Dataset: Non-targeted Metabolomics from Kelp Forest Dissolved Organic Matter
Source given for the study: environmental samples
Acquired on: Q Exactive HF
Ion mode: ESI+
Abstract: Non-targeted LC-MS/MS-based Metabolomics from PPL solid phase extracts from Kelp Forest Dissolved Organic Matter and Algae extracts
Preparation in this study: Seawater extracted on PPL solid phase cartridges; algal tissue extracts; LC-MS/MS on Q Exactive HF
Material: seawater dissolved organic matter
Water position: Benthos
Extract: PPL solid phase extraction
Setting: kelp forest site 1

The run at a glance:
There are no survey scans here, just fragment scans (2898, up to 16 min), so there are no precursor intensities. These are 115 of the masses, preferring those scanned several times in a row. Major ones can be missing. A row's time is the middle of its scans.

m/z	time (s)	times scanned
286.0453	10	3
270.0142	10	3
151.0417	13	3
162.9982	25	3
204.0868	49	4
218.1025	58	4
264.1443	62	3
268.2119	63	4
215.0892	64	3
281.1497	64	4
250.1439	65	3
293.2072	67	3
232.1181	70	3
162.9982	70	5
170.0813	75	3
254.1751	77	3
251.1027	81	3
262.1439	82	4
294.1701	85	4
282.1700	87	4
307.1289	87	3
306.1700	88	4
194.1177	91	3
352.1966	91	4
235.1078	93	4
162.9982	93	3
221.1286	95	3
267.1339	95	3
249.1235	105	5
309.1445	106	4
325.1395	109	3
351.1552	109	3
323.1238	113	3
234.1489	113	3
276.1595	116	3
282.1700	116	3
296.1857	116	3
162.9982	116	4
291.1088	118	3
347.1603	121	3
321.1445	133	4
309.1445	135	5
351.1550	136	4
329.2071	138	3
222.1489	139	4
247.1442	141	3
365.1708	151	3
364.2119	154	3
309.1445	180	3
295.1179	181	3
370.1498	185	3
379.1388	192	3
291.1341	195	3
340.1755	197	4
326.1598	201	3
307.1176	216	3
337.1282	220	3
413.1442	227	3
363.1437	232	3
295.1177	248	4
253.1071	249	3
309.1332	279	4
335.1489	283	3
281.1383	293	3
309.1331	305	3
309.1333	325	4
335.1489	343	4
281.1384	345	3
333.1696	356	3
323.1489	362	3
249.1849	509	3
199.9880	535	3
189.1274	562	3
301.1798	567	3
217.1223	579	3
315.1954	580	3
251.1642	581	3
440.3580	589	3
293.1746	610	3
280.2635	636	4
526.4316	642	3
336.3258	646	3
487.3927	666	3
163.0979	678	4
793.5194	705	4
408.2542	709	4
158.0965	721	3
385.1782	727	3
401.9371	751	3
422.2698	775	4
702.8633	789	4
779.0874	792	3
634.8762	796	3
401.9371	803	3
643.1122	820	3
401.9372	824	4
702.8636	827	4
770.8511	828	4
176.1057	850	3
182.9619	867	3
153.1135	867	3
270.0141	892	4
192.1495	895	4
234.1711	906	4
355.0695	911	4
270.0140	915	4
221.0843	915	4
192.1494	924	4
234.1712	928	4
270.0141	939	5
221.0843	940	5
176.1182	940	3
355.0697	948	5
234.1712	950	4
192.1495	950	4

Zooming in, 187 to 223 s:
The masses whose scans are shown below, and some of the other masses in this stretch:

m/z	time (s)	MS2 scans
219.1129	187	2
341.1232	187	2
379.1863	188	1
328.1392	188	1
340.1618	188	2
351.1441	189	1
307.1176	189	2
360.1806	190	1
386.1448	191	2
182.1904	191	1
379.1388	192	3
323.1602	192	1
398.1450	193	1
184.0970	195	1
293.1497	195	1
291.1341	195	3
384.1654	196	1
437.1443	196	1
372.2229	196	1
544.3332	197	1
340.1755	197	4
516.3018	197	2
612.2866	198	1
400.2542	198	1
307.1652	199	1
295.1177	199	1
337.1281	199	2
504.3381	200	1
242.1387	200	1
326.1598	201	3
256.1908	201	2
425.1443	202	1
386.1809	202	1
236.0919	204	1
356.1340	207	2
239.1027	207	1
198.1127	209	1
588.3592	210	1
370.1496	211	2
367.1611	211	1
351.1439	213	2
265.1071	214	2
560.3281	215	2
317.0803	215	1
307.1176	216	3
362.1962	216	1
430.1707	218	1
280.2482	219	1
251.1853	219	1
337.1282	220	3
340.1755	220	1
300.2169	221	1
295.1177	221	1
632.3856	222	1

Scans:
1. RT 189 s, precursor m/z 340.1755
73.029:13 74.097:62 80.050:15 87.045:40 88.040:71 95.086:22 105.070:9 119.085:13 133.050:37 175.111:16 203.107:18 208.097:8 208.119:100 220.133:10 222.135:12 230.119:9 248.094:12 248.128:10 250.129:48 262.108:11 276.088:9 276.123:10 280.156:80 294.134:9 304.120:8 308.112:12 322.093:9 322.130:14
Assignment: Composition C17H26NO6+; not identified further.
Assigned peaks: 73.029: C3H5O2+; 74.097: C4H12N+; 80.050: C5H6N+; 87.045: C4H7O2+; 88.040: C3H6NO2+; 95.086: C7H11+; 105.070: C8H9+; 119.085: C9H11+; 133.050: C5H9O4+; 175.111: C12H15O+; 203.107: C13H15O2+; 208.097: C11H14NO3+; 208.119: C8H18NO5+; 222.135: C9H20NO5+; 230.119: C14H16NO2+; 248.128: C14H18NO3+; 250.129: C10H20NO6+; 262.108: C14H16NO4+; 276.123: C15H18NO4+; 280.156: C15H22NO4+; 294.134: C15H20NO5+

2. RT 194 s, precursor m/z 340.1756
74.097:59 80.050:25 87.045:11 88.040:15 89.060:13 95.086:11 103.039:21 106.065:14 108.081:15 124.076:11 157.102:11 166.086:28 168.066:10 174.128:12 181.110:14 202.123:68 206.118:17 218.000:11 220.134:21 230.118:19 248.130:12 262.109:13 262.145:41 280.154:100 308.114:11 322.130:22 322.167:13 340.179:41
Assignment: C17H26NO6+; most likely C17H25NO6 as [M+H]+. No structure assigned. Likely class: Carboxylic acids and derivatives.
Assigned peaks: 74.097: C4H12N+; 80.050: C5H6N+; 87.045: C4H7O2+; 88.040: C3H6NO2+; 89.060: C4H9O2+; 95.086: C7H11+; 103.039: C4H7O3+; 106.065: C7H8N+; 108.081: C7H10N+; 124.076: C7H10NO+; 157.102: C12H13+; 166.086: C9H12NO2+; 168.066: C8H10NO3+; 174.128: C12H16N+; 181.110: C10H15NO2+•; 202.123: C13H16NO+; 206.118: C12H16NO2+; 220.134: C13H18NO2+; 230.118: C14H16NO2+; 262.145: C15H20NO3+; 280.154: C15H22NO4+; 340.179: C17H26NO6+ (precursor)

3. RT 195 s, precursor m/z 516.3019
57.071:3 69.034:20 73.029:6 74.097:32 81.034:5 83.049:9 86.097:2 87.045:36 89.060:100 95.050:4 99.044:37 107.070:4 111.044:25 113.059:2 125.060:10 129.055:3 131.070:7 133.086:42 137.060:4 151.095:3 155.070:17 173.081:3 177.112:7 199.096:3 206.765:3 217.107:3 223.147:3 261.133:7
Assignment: Ion formula probably C22H46NO12+.
Assigned peaks: 69.034: C4H5O+; 73.029: C3H5O2+; 81.034: C5H5O+; 83.049: C5H7O+; 87.045: C4H7O2+; 89.060: C4H9O2+; 95.050: C6H7O+; 99.044: C5H7O2+; 107.070: C4H11O3+; 111.044: C6H7O2+; 125.060: C7H9O2+; 131.070: C6H11O3+; 133.086: C6H13O3+; 155.070: C8H11O3+; 177.112: C8H17O4+; 261.133: C12H21O6+

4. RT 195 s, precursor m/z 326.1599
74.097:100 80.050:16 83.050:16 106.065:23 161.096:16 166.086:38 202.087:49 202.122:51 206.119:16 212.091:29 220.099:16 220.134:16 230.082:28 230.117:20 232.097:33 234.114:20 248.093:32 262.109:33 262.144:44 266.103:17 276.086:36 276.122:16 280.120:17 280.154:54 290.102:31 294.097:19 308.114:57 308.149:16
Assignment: C16H24NO6+; most likely C16H23NO6 as [M+H]+. No structure assigned. Likely class: Carboxylic acids and derivatives.
Assigned peaks: 74.097: C4H12N+; 80.050: C5H6N+; 83.050: C5H7O+; 106.065: C7H8N+; 161.096: C11H13O+; 166.086: C9H12NO2+; 202.122: C13H16NO+; 206.119: C12H16NO2+; 220.134: C13H18NO2+; 230.082: C13H12NO3+; 232.097: C13H14NO3+; 248.093: C13H14NO4+; 262.109: C14H16NO4+; 262.144: C15H20NO3+; 266.103: C13H16NO5+; 280.154: C15H22NO4+; 308.149: C16H22NO5+

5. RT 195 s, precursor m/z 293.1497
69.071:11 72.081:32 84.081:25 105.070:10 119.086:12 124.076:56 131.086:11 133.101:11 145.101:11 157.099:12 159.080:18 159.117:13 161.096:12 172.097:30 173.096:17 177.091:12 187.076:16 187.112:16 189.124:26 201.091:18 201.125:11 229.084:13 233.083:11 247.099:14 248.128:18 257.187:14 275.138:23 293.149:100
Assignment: Ion formula probably C15H21N2O4+.
Assigned peaks: 69.071: C5H9+; 72.081: C4H10N+; 84.081: C5H10N+; 105.070: C8H9+; 119.086: C9H11+; 124.076: C7H10NO+; 131.086: C10H11+; 133.101: C10H13+; 145.101: C11H13+; 159.080: C11H11O+; 159.117: C12H15+; 161.096: C11H13O+; 172.097: C8H14NO3+; 173.096: C12H13O+; 177.091: C11H13O2+; 187.076: C12H11O2+; 187.112: C13H15O+; 189.124: C8H17N2O3+; 201.091: C13H13O2+; 293.149: C15H21N2O4+ (precursor)

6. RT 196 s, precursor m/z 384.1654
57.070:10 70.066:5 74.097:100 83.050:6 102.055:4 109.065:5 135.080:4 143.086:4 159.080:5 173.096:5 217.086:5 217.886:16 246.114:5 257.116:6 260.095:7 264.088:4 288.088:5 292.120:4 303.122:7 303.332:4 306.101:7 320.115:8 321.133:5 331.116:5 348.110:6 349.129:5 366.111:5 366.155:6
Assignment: Ion formula probably C18H26NO8+.
Assigned peaks: 57.070: C4H9+; 70.066: C4H8N+; 74.097: C4H12N+; 83.050: C5H7O+; 109.065: C7H9O+; 135.080: C9H11O+; 173.096: C12H13O+; 217.086: C13H13O3+; 246.114: C14H16NO3+; 288.088: C15H14NO5+; 321.133: C17H21O6+; 349.129: C18H21O7+; 366.155: C18H24NO7+

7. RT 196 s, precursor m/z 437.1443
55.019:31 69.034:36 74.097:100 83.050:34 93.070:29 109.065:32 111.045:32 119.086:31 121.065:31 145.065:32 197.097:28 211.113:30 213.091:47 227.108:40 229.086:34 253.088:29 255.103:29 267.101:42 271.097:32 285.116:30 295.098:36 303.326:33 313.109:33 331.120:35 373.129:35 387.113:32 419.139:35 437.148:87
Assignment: Neutral losses: CH2O2 + H2O to 373.129. Small ions: 121.065 C8H9O+, 119.086 C9H11+, 111.045 C6H7O2+, 109.065 C7H9O+, 93.070 C7H9+, 83.050 C5H7O+, 74.097 C4H12N+, 69.034 C4H5O+. Formula: undetermined. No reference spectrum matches.

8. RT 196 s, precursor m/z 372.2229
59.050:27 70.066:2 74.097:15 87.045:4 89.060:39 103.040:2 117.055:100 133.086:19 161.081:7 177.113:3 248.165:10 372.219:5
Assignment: Tentatively COC(=O)COCCOCCOCCOCCOCCOCCO (C15H30O9, [M+NH4]+). Likely class: Carboxylic acids and derivatives.
Assigned peaks: 59.050: C3H7O+; 87.045: C4H7O2+; 89.060: C4H9O2+; 117.055: C5H9O3+; 133.086: C6H13O3+; 161.081: C7H13O4+
Chance of each structure for C15H30O9 [M+NH4]+: COC(=O)COCCOCCOCCOCCOCCOCCO (0.52); O=C(O)CCOCCOCCOCCOCCOCCOCCO (0.04); COCC(=O)OCCOCCOCCOCCOCCOCCO (0.04); none of these (0.40)

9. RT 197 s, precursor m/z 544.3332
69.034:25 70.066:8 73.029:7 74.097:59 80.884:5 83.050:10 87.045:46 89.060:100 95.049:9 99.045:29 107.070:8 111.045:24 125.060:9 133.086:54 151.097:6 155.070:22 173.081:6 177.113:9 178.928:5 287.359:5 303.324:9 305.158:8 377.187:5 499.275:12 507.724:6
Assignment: Ion formula probably C24H50NO12+.
Assigned peaks: 69.034: C4H5O+; 73.029: C3H5O2+; 83.050: C5H7O+; 87.045: C4H7O2+; 89.060: C4H9O2+; 95.049: C6H7O+; 99.045: C5H7O2+; 107.070: C4H11O3+; 111.045: C6H7O2+; 125.060: C7H9O2+; 133.086: C6H13O3+; 151.097: C6H15O4+; 155.070: C8H11O3+; 173.081: C8H13O4+; 177.113: C8H17O4+; 499.275: C22H43O12+

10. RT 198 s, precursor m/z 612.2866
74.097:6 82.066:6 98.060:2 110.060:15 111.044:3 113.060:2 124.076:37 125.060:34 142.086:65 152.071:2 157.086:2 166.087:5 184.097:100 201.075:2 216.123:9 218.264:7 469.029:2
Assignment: Ion formula probably C26H46NO15+. This scan alone may not settle the call.
Assigned peaks: 74.097: C4H12N+; 82.066: C5H8N+; 110.060: C6H8NO+; 124.076: C7H10NO+; 125.060: C7H9O2+; 142.086: C7H12NO2+; 166.087: C9H12NO2+; 184.097: C9H14NO3+; 216.123: C10H18NO4+

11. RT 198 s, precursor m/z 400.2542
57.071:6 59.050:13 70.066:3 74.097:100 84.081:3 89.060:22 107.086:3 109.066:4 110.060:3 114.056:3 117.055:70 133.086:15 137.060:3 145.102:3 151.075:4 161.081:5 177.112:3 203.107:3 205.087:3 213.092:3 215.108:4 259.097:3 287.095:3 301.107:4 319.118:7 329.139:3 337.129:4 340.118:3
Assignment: Small ions: 133.086 C6H13O3+, 117.055 C5H9O3+, 89.060 C4H9O2+, 74.097 C4H12N+. Possible markers: 89.060 (polyethylene glycol unit). Tentative formulas, best first: C17H38NO9+, score 0.48. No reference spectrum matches.

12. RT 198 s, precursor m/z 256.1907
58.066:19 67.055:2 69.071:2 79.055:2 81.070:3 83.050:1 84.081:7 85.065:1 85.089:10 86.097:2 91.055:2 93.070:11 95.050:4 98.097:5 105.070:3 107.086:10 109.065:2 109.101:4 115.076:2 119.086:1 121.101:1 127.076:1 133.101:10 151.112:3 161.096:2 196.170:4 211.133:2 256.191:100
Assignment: Composition C14H26NO3+; not identified further.
Assigned peaks: 58.066: C3H8N+; 67.055: C5H7+; 69.071: C5H9+; 79.055: C6H7+; 81.070: C6H9+; 83.050: C5H7O+; 84.081: C5H10N+; 85.065: C5H9O+; 86.097: C5H12N+; 91.055: C7H7+; 93.070: C7H9+; 95.050: C6H7O+; 98.097: C6H12N+; 105.070: C8H9+; 107.086: C8H11+; 109.065: C7H9O+; 109.101: C8H13+; 115.076: C6H11O2+; 119.086: C9H11+; 121.101: C9H13+; 127.076: C7H11O2+; 133.101: C10H13+; 151.112: C10H15O+; 161.096: C11H13O+; 196.170: C12H22NO+; 211.133: C12H19O3+; 256.191: C14H26NO3+ (precursor)

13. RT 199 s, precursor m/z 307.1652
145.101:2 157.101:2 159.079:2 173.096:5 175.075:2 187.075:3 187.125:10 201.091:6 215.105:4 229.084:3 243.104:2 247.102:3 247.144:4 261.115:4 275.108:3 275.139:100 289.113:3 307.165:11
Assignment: Ion formula probably C16H23N2O4+. This scan alone may not settle the call.
Assigned peaks: 173.096: C12H13O+; 201.091: C13H13O2+; 247.144: C14H19N2O2+; 275.139: C15H19N2O3+; 307.165: C16H23N2O4+ (precursor)

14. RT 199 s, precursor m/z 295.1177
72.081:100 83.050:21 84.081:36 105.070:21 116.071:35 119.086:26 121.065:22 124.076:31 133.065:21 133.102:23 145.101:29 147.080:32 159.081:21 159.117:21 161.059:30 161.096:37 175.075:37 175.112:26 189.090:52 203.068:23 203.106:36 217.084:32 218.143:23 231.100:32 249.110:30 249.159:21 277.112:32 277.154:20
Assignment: Neutral losses: C6H10O5 to 133.065, C6H8O6 to 119.086. Small ions: 159.117 C12H15+, 159.081 C11H11O+, 145.101 C11H13+, 133.102 C10H13+, 133.065 C9H9O+, 124.076 C7H10NO+, 121.065 C8H9O+, 119.086 C9H11+, 116.071 C5H10NO2+, 105.070 C8H9+, 84.081 C5H10N+, 83.050 C5H7O+, 72.081 C4H10N+. Possible markers: 84.081 (lysine or pipecolate immonium). Formula: undetermined. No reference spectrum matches.

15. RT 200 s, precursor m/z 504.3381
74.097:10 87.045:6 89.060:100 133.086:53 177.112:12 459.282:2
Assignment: Tentatively CCOCCOCCOCCOCCOCCOCCOCCOCCOCCOCCO (C22H46O11, [M+NH4]+). Likely class: Organooxygen compounds.
Assigned peaks: 87.045: C4H7O2+; 89.060: C4H9O2+; 133.086: C6H13O3+; 177.112: C8H17O4+
Chance of each structure for C22H46O11 [M+NH4]+: CCOCCOCCOCCOCCOCCOCCOCCOCCOCCOCCO (0.63); OCCOCCOCCOCCOCCCCOCCOCCOCCOCCOCCO (0.03); none of these (0.34)

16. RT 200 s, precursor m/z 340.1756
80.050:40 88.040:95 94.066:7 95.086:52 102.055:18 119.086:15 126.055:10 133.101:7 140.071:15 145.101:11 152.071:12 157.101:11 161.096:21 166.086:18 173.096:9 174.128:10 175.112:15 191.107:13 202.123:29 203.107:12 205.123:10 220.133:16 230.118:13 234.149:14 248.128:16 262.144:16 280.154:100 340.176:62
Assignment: C17H26NO6+; most likely C17H25NO6 as [M+H]+. No structure assigned. Likely class: Carboxylic acids and derivatives.
Assigned peaks: 80.050: C5H6N+; 88.040: C3H6NO2+; 94.066: C6H8N+; 95.086: C7H11+; 102.055: C4H8NO2+; 119.086: C9H11+; 126.055: C6H8NO2+; 133.101: C10H13+; 140.071: C7H10NO2+; 145.101: C11H13+; 152.071: C8H10NO2+; 157.101: C12H13+; 161.096: C11H13O+; 166.086: C9H12NO2+; 173.096: C12H13O+; 174.128: C12H16N+; 175.112: C12H15O+; 191.107: C12H15O2+; 202.123: C13H16NO+; 203.107: C13H15O2+; 205.123: C13H17O2+; 220.133: C13H18NO2+; 230.118: C14H16NO2+; 234.149: C14H20NO2+; 248.128: C14H18NO3+; 262.144: C15H20NO3+; 280.154: C15H22NO4+; 340.176: C17H26NO6+ (precursor)

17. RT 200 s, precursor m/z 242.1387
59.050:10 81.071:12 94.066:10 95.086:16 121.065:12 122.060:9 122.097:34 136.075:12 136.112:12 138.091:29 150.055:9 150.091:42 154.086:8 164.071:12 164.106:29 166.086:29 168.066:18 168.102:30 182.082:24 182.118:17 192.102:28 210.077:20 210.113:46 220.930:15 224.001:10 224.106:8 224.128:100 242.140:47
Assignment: C12H20NO4+; most likely C12H19NO4 as [M+H]+. No structure assigned.
Assigned peaks: 59.050: C3H7O+; 81.071: C6H9+; 94.066: C6H8N+; 95.086: C7H11+; 121.065: C8H9O+; 122.060: C7H8NO+; 122.097: C8H12N+; 136.075: C8H10NO+; 136.112: C9H14N+; 138.091: C8H12NO+; 150.091: C9H12NO+; 154.086: C8H12NO2+; 164.071: C9H10NO2+; 166.086: C9H12NO2+; 168.066: C8H10NO3+; 168.102: C9H14NO2+; 182.082: C9H12NO3+; 182.118: C10H16NO2+; 192.102: C11H14NO2+; 210.113: C11H16NO3+; 224.128: C12H18NO3+; 242.140: C12H20NO4+ (precursor)

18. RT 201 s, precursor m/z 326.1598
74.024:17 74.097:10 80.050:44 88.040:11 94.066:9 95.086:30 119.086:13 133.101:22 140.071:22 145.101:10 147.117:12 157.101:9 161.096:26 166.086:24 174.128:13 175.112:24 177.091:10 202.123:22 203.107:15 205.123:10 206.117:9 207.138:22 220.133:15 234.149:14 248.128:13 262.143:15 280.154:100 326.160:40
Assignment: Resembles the [M+H]+ spectrum of 3-Pyrrolidineacetic acid, 2-carboxy-4-[(1Z,3E,5R)-5-carboxy-1-methyl-1,3-hexadien-1-yl]-, (2S,3S,4S)- (CC(=CC=CC(C)C(=O)O)C1CNC(C(=O)O)C1CC(=O)O, m/z 312.1442); the precursor differs by +CH2. Likely C16H23NO6, observed as [M+H]+. Suggests one more CH2 (methylated form or homolog). The formula is firmer than the structure.
Assigned peaks: 80.050: C5H6N+; 88.040: C3H6NO2+; 94.066: C6H8N+; 95.086: C7H11+; 119.086: C9H11+; 133.101: C10H13+; 140.071: C7H10NO2+; 145.101: C11H13+; 147.117: C11H15+; 157.101: C12H13+; 161.096: C11H13O+; 166.086: C9H12NO2+; 174.128: C12H16N+; 175.112: C12H15O+; 177.091: C11H13O2+; 202.123: C13H16NO+; 203.107: C13H15O2+; 205.123: C13H17O2+; 206.117: C12H16NO2+; 207.138: C13H19O2+; 220.133: C13H18NO2+; 234.149: C14H20NO2+; 248.128: C14H18NO3+; 280.154: C15H22NO4+; 326.160: C16H24NO6+ (precursor)

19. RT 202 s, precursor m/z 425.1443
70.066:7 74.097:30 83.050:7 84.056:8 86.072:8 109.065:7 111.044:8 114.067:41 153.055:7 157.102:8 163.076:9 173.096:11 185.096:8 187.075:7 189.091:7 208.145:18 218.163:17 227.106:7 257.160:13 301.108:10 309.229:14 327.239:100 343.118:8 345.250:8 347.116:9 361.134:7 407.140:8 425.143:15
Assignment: Small ions: 157.102 C12H13+, 153.055 C8H9O3+, 114.067 C4H8N3O+, 111.044 C6H7O2+, 109.065 C7H9O+, 86.072 C3H8N3+, 83.050 C5H7O+, 74.097 C4H12N+. Formula: undetermined. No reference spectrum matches.

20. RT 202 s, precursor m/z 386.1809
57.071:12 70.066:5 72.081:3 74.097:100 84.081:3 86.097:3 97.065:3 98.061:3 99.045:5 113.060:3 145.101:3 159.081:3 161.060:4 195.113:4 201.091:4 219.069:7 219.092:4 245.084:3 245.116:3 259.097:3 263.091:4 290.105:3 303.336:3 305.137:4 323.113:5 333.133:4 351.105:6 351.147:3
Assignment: Ion formula probably C18H28NO8+. This scan alone may not settle the call.
Assigned peaks: 57.071: C4H9+; 99.045: C5H7O2+; 323.113: C16H19O7+

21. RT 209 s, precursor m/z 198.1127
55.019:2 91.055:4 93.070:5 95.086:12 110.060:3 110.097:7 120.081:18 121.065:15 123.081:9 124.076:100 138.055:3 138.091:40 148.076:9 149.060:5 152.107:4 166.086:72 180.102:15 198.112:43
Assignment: Composition C10H16NO3+; not identified further.
Assigned peaks: 93.070: C7H9+; 95.086: C7H11+; 110.097: C7H12N+; 120.081: C8H10N+; 121.065: C8H9O+; 123.081: C8H11O+; 124.076: C7H10NO+; 138.091: C8H12NO+; 148.076: C9H10NO+; 149.060: C9H9O2+; 166.086: C9H12NO2+; 180.102: C10H14NO2+; 198.112: C10H16NO3+ (precursor)

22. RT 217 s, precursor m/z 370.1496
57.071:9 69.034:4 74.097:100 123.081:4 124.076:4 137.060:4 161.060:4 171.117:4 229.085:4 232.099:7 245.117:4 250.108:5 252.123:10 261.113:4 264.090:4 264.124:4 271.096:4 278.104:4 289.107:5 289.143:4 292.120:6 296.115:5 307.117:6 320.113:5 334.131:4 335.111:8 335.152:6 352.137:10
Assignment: Composition C17H24NO8+; not identified further.
Assigned peaks: 57.071: C4H9+; 69.034: C4H5O+; 123.081: C8H11O+; 137.060: C8H9O2+; 161.060: C10H9O2+; 171.117: C13H15+; 250.108: C13H16NO4+; 261.113: C15H17O4+; 278.104: C14H16NO5+; 289.107: C16H17O5+; 320.113: C16H18NO6+

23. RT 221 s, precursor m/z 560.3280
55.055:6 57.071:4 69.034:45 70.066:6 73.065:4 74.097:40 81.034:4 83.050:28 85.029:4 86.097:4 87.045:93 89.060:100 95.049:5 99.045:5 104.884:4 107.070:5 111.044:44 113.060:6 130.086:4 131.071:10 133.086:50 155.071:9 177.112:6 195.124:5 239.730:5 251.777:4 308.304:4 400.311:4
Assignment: Composition C24H50NO13+; not identified further.
Assigned peaks: 55.055: C4H7+; 57.071: C4H9+; 69.034: C4H5O+; 73.065: C4H9O+; 81.034: C5H5O+; 83.050: C5H7O+; 85.029: C4H5O2+; 87.045: C4H7O2+; 89.060: C4H9O2+; 95.049: C6H7O+; 99.045: C5H7O2+; 107.070: C4H11O3+; 111.044: C6H7O2+; 113.060: C6H9O2+; 131.071: C6H11O3+; 133.086: C6H13O3+; 155.071: C8H11O3+; 177.112: C8H17O4+

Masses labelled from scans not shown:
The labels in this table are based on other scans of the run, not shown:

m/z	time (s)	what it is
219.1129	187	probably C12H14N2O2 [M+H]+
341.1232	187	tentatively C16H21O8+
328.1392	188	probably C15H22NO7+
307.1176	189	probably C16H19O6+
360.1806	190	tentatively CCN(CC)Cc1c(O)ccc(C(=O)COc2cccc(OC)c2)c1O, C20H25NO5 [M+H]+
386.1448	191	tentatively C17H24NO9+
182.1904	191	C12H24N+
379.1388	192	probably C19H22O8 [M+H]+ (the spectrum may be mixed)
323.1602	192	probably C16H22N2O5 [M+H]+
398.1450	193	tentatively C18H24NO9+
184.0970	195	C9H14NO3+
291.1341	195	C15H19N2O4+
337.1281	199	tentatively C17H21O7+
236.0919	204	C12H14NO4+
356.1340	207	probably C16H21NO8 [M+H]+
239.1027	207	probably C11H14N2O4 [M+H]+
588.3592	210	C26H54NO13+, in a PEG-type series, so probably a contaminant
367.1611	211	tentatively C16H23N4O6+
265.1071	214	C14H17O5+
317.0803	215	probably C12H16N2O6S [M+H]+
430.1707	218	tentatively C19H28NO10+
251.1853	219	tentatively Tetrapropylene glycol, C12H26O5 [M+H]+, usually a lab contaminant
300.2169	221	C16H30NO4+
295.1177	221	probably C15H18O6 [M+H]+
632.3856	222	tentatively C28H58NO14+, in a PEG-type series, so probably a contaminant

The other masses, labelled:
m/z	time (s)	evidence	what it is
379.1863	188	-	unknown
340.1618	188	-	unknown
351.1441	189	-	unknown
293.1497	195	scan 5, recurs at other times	tentatively C15H21N2O4+ (perhaps background, or a peak's tail)
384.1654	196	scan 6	tentatively C18H26NO8+
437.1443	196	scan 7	unknown
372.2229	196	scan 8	tentatively COC(=O)COCCOCCOCCOCCOCCOCCO, C15H30O9 [M+NH4]+, usually a lab contaminant
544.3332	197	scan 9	tentatively C24H50NO12+, in a PEG-type series, so probably a contaminant
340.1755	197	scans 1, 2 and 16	probably C17H25NO6 [M+H]+
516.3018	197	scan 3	tentatively C22H46NO12+, in a PEG-type series, so probably a contaminant
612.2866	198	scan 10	tentatively C26H46NO15+
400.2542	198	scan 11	unknown
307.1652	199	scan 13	tentatively C16H23N2O4+
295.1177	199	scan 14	unknown
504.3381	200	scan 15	tentatively CCOCCOCCOCCOCCOCCOCCOCCOCCOCCOCCO, C22H46O11 [M+NH4]+, usually a lab contaminant
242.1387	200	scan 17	probably C12H19NO4 [M+H]+
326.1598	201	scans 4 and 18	probably C16H23NO6 [M+H]+
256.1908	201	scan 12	C14H26NO3+
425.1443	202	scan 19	unknown
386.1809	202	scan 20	tentatively C18H28NO8+
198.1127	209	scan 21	C10H16NO3+
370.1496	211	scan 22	C17H24NO8+
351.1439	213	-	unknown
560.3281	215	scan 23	C24H50NO13+, in a PEG-type series, so probably a contaminant
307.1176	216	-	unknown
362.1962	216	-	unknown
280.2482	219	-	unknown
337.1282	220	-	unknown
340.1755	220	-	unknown